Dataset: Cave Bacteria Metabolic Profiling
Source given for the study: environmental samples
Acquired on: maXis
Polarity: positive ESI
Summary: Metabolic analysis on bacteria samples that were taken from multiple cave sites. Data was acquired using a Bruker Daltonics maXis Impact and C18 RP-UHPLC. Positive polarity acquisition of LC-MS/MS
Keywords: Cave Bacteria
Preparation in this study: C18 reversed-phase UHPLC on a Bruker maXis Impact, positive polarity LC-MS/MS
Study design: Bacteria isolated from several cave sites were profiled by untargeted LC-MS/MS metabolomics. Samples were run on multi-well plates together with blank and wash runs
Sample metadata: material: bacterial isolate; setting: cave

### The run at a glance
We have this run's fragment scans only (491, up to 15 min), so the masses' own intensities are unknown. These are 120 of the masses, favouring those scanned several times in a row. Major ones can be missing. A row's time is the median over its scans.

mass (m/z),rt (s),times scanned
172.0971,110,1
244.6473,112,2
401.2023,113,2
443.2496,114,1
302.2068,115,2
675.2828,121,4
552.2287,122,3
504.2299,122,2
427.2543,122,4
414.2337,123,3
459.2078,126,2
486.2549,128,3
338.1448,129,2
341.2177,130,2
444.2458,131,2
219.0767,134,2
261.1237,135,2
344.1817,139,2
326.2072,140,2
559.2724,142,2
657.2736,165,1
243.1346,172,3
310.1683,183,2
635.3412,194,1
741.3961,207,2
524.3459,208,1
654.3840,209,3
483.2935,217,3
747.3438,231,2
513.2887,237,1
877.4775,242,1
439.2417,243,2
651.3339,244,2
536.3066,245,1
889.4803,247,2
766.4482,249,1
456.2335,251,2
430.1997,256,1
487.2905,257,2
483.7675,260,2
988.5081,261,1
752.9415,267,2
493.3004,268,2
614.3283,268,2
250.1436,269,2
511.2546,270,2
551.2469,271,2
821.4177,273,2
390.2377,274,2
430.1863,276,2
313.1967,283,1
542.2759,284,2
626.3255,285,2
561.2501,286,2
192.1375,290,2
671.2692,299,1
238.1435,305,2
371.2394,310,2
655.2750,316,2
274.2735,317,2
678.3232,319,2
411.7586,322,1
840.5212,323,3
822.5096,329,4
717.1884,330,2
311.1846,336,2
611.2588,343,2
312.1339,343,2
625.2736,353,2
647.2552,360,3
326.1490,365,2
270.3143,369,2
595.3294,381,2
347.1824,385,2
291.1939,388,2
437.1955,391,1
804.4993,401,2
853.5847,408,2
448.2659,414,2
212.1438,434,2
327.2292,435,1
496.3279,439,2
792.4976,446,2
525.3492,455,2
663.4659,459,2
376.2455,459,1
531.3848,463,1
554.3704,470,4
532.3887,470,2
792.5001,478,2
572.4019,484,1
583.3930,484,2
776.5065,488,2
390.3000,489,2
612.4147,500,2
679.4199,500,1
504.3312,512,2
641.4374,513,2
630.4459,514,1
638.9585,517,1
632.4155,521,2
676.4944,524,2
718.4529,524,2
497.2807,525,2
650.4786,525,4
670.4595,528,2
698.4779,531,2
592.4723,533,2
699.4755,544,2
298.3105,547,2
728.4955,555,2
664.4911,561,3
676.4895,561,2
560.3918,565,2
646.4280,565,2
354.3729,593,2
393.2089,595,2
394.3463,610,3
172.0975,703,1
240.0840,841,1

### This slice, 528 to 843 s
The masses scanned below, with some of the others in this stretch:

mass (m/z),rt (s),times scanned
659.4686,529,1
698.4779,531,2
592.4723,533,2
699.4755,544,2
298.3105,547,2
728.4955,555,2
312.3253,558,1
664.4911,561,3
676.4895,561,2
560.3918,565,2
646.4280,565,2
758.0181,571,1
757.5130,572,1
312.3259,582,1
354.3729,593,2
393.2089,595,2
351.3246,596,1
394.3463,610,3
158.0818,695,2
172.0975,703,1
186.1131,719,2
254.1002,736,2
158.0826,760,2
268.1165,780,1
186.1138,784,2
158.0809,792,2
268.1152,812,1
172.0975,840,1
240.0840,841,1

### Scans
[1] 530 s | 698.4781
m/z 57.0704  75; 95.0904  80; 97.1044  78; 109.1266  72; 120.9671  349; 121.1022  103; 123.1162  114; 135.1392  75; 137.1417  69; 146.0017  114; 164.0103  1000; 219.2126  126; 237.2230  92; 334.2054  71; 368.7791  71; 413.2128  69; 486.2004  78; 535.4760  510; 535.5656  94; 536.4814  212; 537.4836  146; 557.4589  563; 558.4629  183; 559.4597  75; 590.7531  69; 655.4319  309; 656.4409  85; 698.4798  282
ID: A weak lead: PE 31:1, C36H70NO8P, [M+Na]+. This scan alone may not settle the call.
Fragment ions:
m/z 57.0704 C4H9+
m/z 120.9671 C2H2O4P+
m/z 121.1022 C9H13+
m/z 146.0017 C4H5NO3P+
m/z 219.2126 C16H27+
m/z 237.2230 C16H29O+
m/z 557.4589 C34H62NaO4+
m/z 655.4319 C34H65NaO8P+ loss of C2H5N
m/z 698.4798 C36H70NNaO8P+ precursor

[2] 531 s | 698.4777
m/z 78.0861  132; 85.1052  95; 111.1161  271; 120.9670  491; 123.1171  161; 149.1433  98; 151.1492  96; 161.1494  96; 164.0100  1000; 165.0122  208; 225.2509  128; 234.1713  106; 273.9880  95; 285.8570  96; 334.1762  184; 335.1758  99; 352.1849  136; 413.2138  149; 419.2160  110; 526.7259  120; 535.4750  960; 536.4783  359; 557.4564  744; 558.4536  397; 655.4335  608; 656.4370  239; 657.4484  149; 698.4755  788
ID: A weak lead: PE 31:1, C36H70NO8P, [M+Na]+.
Fragment ions:
m/z 111.1161 C8H15+
m/z 120.9670 C2H2O4P+
m/z 123.1171 C9H15+
m/z 151.1492 C11H19+
m/z 234.1713 C11H24NO4+
m/z 557.4564 C34H62NaO4+
m/z 655.4335 C34H65NaO8P+ loss of C2H5N
m/z 698.4755 C36H70NNaO8P+ precursor

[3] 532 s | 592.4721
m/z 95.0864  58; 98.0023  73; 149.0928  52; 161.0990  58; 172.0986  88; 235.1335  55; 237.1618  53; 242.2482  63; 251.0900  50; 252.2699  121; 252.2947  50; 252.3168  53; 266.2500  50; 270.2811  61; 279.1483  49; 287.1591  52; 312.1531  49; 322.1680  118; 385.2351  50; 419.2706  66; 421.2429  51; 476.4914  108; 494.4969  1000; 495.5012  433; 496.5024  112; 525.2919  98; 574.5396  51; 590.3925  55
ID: A weak lead: CerP 32:0;O2, C32H66NO6P, [M+H]+.
Fragment ions:
m/z 95.0864 C7H11+
m/z 172.0986 C8H14NO3+
m/z 235.1335 C14H19O3+
m/z 242.2482 C15H32NO+
m/z 252.2699 C17H34N+
m/z 266.2500 C17H32NO+
m/z 270.2811 C17H36NO+
m/z 494.4969 C32H64NO2+ loss of H3PO4

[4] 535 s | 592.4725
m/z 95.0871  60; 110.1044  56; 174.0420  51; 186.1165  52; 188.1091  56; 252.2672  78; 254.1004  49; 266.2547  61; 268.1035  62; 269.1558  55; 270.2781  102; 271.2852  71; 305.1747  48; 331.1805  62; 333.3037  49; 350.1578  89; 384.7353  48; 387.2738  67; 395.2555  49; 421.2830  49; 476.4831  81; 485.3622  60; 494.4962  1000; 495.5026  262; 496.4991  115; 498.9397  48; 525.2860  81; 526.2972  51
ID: A weak lead: CerP 32:0;O2, C32H66NO6P, [M+H]+.
Fragment ions:
m/z 95.0871 C7H11+
m/z 188.1091 C12H14NO+
m/z 252.2672 C17H34N+
m/z 270.2781 C17H36NO+
m/z 395.2555 C19H40O6P+
m/z 494.4962 C32H64NO2+ loss of H3PO4

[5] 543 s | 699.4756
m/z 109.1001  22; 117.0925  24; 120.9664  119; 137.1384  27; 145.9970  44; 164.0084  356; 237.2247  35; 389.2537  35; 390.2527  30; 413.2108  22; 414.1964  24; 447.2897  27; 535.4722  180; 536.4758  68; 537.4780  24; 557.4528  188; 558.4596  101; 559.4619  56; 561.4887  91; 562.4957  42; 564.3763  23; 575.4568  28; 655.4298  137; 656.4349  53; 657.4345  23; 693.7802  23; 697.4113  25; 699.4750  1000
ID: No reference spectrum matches. No confident formula. Losses from the precursor: C2H8NO4P to 558.4596.

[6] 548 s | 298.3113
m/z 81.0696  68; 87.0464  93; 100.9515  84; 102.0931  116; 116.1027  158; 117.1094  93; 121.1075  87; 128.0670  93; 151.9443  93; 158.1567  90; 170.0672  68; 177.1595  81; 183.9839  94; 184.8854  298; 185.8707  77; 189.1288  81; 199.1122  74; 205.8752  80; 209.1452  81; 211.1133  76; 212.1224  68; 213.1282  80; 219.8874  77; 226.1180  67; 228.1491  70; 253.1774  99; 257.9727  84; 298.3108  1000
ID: Best ion formula, uncertain: C19H40NO+. This scan alone may not settle the call.

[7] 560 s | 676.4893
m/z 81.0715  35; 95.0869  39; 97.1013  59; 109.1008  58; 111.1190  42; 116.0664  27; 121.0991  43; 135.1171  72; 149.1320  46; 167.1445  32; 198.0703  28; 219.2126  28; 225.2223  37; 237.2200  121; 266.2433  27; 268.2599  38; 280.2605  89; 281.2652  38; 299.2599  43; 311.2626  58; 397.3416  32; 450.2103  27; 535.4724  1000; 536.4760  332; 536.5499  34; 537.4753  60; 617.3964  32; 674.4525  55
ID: Fragments are those of a phosphatidylethanolamine. Mass fits PE 31:1, C36H70NO8P, as [M+H]+. Only the total of carbons and double bonds is known.
Fragment ions:
m/z 97.1013 C7H13+
m/z 109.1008 C8H13+
m/z 135.1171 C10H15+
m/z 149.1320 C11H17+
m/z 237.2200 C16H29O+
m/z 280.2605 C18H34NO+
m/z 299.2599 C18H35O3+
m/z 535.4724 C34H63O4+

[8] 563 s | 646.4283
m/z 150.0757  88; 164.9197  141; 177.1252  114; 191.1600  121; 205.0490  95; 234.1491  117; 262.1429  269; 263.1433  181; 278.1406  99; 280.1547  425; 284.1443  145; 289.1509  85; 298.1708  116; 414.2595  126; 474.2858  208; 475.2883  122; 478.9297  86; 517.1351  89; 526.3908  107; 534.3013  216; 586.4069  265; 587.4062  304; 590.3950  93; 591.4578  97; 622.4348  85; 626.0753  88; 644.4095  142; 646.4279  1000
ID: Best ion formula, uncertain: C35H61NNaO8+. This scan alone may not settle the call.
Fragment ions:
m/z 150.0757 C5H12NO4+
m/z 177.1252 C10H18NaO+
m/z 278.1406 C15H20NO4+
m/z 414.2595 C23H37NNaO4+
m/z 474.2858 C25H41NNaO6+
m/z 534.3013 C27H45NNaO8+
m/z 586.4069 C33H57NNaO6+ loss of C2H4O2
m/z 646.4279 C35H61NNaO8+ precursor

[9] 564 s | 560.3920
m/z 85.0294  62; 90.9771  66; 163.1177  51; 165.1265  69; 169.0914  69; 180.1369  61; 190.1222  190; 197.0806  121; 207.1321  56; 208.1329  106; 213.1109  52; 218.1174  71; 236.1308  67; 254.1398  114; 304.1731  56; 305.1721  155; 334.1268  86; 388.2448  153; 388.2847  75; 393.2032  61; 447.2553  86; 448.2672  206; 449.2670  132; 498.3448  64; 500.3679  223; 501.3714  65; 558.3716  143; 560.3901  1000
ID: Likely formula C31H55NO6 ([M+Na]+, ion C31H55NNaO6+). This scan alone may not settle the call.
Fragment ions:
m/z 85.0294 C4H5O2+
m/z 236.1308 C13H18NO3+
m/z 254.1398 C13H20NO4+
m/z 334.1268 C15H21NNaO6+
m/z 388.2448 C21H35NNaO4+
m/z 448.2672 C23H39NNaO6+
m/z 500.3679 C29H51NNaO4+ loss of C2H4O2
m/z 560.3901 C31H55NNaO6+ precursor

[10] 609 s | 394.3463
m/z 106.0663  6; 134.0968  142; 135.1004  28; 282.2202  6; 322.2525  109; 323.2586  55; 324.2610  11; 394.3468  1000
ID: Likely DODPA, CC(C)(C)CC(C)(C)c1ccc(Nc2ccc(C(C)(C)CC(C)(C)C)cc2)cc1 (C28H43N, [M+H]+). Likely class: Benzene and substituted derivatives.
Fragment ions:
m/z 106.0663 C7H8N+
m/z 134.0968 C9H12N+
m/z 282.2202 C20H28N+ (*c1ccc(Nc2ccc(C(C)(C)CC(C)(C)C)cc2)cc1)
m/z 322.2525 C23H32N+ (*C(C)(C)c1ccc(Nc2ccc(C(C)(C)CC(C)(C)C)cc2)cc1)
m/z 394.3468 C28H44N+ precursor
Possible structures for C28H43N [M+H]+ (probability):
DODPA, CC(C)(C)CC(C)(C)c1ccc(Nc2ccc(C(C)(C)CC(C)(C)C)cc2)cc1 (0.71)
CCCCCC(C)(C)c1ccc(Nc2ccc(C(C)(C)CCCCC)cc2)cc1 (0.12)
CCC(C)(C)C(C)(C)c1ccc(Nc2ccc(C(C)(C)C(C)(C)CC)cc2)cc1 (0.04)
none of these (0.13)

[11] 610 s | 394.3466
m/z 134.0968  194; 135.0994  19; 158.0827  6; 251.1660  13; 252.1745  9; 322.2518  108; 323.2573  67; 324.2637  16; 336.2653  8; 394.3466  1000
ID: Likely DODPA, CC(C)(C)CC(C)(C)c1ccc(Nc2ccc(C(C)(C)CC(C)(C)C)cc2)cc1 (C28H43N, [M+H]+).
Fragment ions:
m/z 134.0968 C9H12N+
m/z 252.1745 C18H22N+
m/z 322.2518 C23H32N+ (*C(C)(C)c1ccc(Nc2ccc(C(C)(C)CC(C)(C)C)cc2)cc1)
m/z 336.2653 C24H34N+ (*CC(C)(C)c1ccc(Nc2ccc(C(C)(C)CC(C)(C)C)cc2)cc1)
m/z 394.3466 C28H44N+ precursor
Possible structures for C28H43N [M+H]+ (probability):
DODPA, CC(C)(C)CC(C)(C)c1ccc(Nc2ccc(C(C)(C)CC(C)(C)C)cc2)cc1 (0.70)
CCCCCC(C)(C)c1ccc(Nc2ccc(C(C)(C)CCCCC)cc2)cc1 (0.12)
CCC(C)(C)C(C)(C)c1ccc(Nc2ccc(C(C)(C)C(C)(C)CC)cc2)cc1 (0.04)
none of these (0.14)

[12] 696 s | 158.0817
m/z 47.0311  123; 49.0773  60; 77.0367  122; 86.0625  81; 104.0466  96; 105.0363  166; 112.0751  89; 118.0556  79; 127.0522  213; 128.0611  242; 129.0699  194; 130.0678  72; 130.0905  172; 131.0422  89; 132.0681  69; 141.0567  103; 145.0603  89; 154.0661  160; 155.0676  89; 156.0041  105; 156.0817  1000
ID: Best ion formula, uncertain: C7H12NO3+. This scan alone may not settle the call. Some main peaks are unassigned, so the spectrum may be mixed.

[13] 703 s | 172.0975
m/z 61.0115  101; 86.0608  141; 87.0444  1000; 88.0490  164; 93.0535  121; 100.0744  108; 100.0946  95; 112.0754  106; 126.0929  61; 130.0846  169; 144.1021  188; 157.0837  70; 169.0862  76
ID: Best ion formula, uncertain: C8H14NO3+.
Fragment ions:
m/z 86.0608 C4H8NO+ loss of C4H6O2
m/z 87.0444 C4H7O2+ loss of C4H7NO
m/z 93.0535 C3H9O3+ loss of C5H5N
m/z 100.0744 C5H10NO+ loss of C3H4O2
m/z 112.0754 C6H10NO+ loss of C2H4O2
m/z 126.0929 C7H12NO+ loss of CH2O2
m/z 130.0846 C6H12NO2+ loss of C2H2O
m/z 144.1021 C7H14NO2+ loss of CO

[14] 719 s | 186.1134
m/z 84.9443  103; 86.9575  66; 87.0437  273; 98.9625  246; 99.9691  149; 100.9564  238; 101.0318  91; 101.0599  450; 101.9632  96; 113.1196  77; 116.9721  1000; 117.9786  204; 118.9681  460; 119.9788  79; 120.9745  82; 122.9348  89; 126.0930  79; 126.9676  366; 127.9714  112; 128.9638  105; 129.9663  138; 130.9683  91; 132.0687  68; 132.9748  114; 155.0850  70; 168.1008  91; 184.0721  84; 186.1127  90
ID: Best ion formula, uncertain: C9H16NO3+. The call may need more than this one scan. Some main peaks are unassigned, so the spectrum may be mixed.

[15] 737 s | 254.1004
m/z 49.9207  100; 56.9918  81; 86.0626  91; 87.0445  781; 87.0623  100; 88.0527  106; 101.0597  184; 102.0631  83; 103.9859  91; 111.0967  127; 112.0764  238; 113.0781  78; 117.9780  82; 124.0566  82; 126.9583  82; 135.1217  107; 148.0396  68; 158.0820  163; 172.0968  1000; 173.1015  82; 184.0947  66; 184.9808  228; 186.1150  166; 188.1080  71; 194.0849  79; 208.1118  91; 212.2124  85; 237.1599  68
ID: Likely formula C10H17NO5 ([M+Na]+, ion C10H17NNaO5+). Likely class: Carboxylic acids and derivatives. This scan alone may not settle the call.
Fragment ions:
m/z 87.0445 C4H7O2+
m/z 101.0597 C5H9O2+
m/z 112.0764 C6H10NO+
m/z 117.9780 C2NO5+
m/z 148.0396 C8H6NO2+
m/z 158.0820 C7H12NO3+ loss of C3H5NaO2
m/z 172.0968 C8H14NO3+ loss of C2H3NaO2
m/z 184.0947 C7H15NNaO3+ loss of C3H2O2
Possible structures for C10H17NO5 [M+Na]+ (probability):
2-[acetyl(2-acetyloxyethyl)amino]ethyl acetate, CC(=O)OCCN(CCOC(C)=O)C(C)=O (0.37)
none of these (0.63)

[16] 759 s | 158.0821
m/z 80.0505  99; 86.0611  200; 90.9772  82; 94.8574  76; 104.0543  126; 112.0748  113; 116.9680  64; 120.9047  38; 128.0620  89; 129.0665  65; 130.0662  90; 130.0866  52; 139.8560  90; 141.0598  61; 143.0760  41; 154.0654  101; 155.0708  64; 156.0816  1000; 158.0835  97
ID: Best ion formula, uncertain: C7H12NO3+. This scan alone may not settle the call. Some main peaks are unassigned, so the spectrum may be mixed.

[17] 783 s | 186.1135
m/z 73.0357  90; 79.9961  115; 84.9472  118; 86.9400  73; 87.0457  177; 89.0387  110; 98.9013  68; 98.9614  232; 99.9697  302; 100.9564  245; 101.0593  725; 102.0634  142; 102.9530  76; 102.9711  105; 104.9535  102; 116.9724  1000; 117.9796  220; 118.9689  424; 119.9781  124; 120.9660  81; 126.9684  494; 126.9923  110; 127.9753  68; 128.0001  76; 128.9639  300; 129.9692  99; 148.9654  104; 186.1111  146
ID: Best ion formula, uncertain: C9H16NO3+. The call may need more than this one scan. Some main peaks are unassigned, so the spectrum may be mixed.

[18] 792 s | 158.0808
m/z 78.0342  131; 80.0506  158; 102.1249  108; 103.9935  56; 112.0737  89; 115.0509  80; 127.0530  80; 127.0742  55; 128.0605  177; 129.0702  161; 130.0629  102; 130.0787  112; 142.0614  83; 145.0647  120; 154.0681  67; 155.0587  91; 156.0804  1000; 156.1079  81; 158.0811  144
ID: Best ion formula, uncertain: C7H12NO3+. This scan alone may not settle the call. Some main peaks are unassigned, so the spectrum may be mixed.

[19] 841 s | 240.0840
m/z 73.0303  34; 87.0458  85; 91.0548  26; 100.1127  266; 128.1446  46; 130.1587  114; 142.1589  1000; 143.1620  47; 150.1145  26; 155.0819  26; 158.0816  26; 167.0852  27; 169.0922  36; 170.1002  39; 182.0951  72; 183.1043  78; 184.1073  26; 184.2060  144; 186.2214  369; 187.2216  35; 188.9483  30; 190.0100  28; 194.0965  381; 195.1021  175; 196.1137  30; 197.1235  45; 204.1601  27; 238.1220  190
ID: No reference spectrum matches. No confident formula. Small ions: 100.1127 C6H14N+, 87.0458 C4H7O2+.

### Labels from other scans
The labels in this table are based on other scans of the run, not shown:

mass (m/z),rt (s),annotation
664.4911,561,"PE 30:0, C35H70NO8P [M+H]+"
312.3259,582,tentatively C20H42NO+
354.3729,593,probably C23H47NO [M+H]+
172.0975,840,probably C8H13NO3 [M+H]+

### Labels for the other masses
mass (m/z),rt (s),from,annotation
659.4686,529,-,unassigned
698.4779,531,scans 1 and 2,"tentatively PE 31:1, C36H70NO8P [M+Na]+"
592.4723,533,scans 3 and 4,"tentatively CerP 32:0;O2, C32H66NO6P [M+H]+"
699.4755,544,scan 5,unassigned
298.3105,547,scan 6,tentatively C19H40NO+
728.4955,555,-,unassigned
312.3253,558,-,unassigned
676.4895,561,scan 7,"PE 31:1, C36H70NO8P [M+H]+"
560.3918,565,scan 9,probably C31H55NO6 [M+Na]+
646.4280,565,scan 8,tentatively C35H61NNaO8+
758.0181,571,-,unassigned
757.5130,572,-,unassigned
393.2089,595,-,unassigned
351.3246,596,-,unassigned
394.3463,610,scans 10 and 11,"likely DODPA, C28H43N [M+H]+, usually a lab contaminant"
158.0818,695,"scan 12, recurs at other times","tentatively C7H12NO3+ (the spectrum may be mixed) (perhaps background, or a peak's tail)"
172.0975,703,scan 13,tentatively C8H14NO3+
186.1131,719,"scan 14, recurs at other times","tentatively C9H16NO3+ (the spectrum may be mixed) (perhaps background, or a peak's tail)"
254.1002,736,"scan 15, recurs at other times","probably C10H17NO5 [M+Na]+ (perhaps background, or a peak's tail)"
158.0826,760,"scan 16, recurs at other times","tentatively C7H12NO3+ (the spectrum may be mixed) (perhaps background, or a peak's tail)"
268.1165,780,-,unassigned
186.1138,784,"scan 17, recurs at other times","tentatively C9H16NO3+ (the spectrum may be mixed) (perhaps background, or a peak's tail)"
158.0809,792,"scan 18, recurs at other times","tentatively C7H12NO3+ (the spectrum may be mixed) (perhaps background, or a peak's tail)"
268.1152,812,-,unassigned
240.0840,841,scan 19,unassigned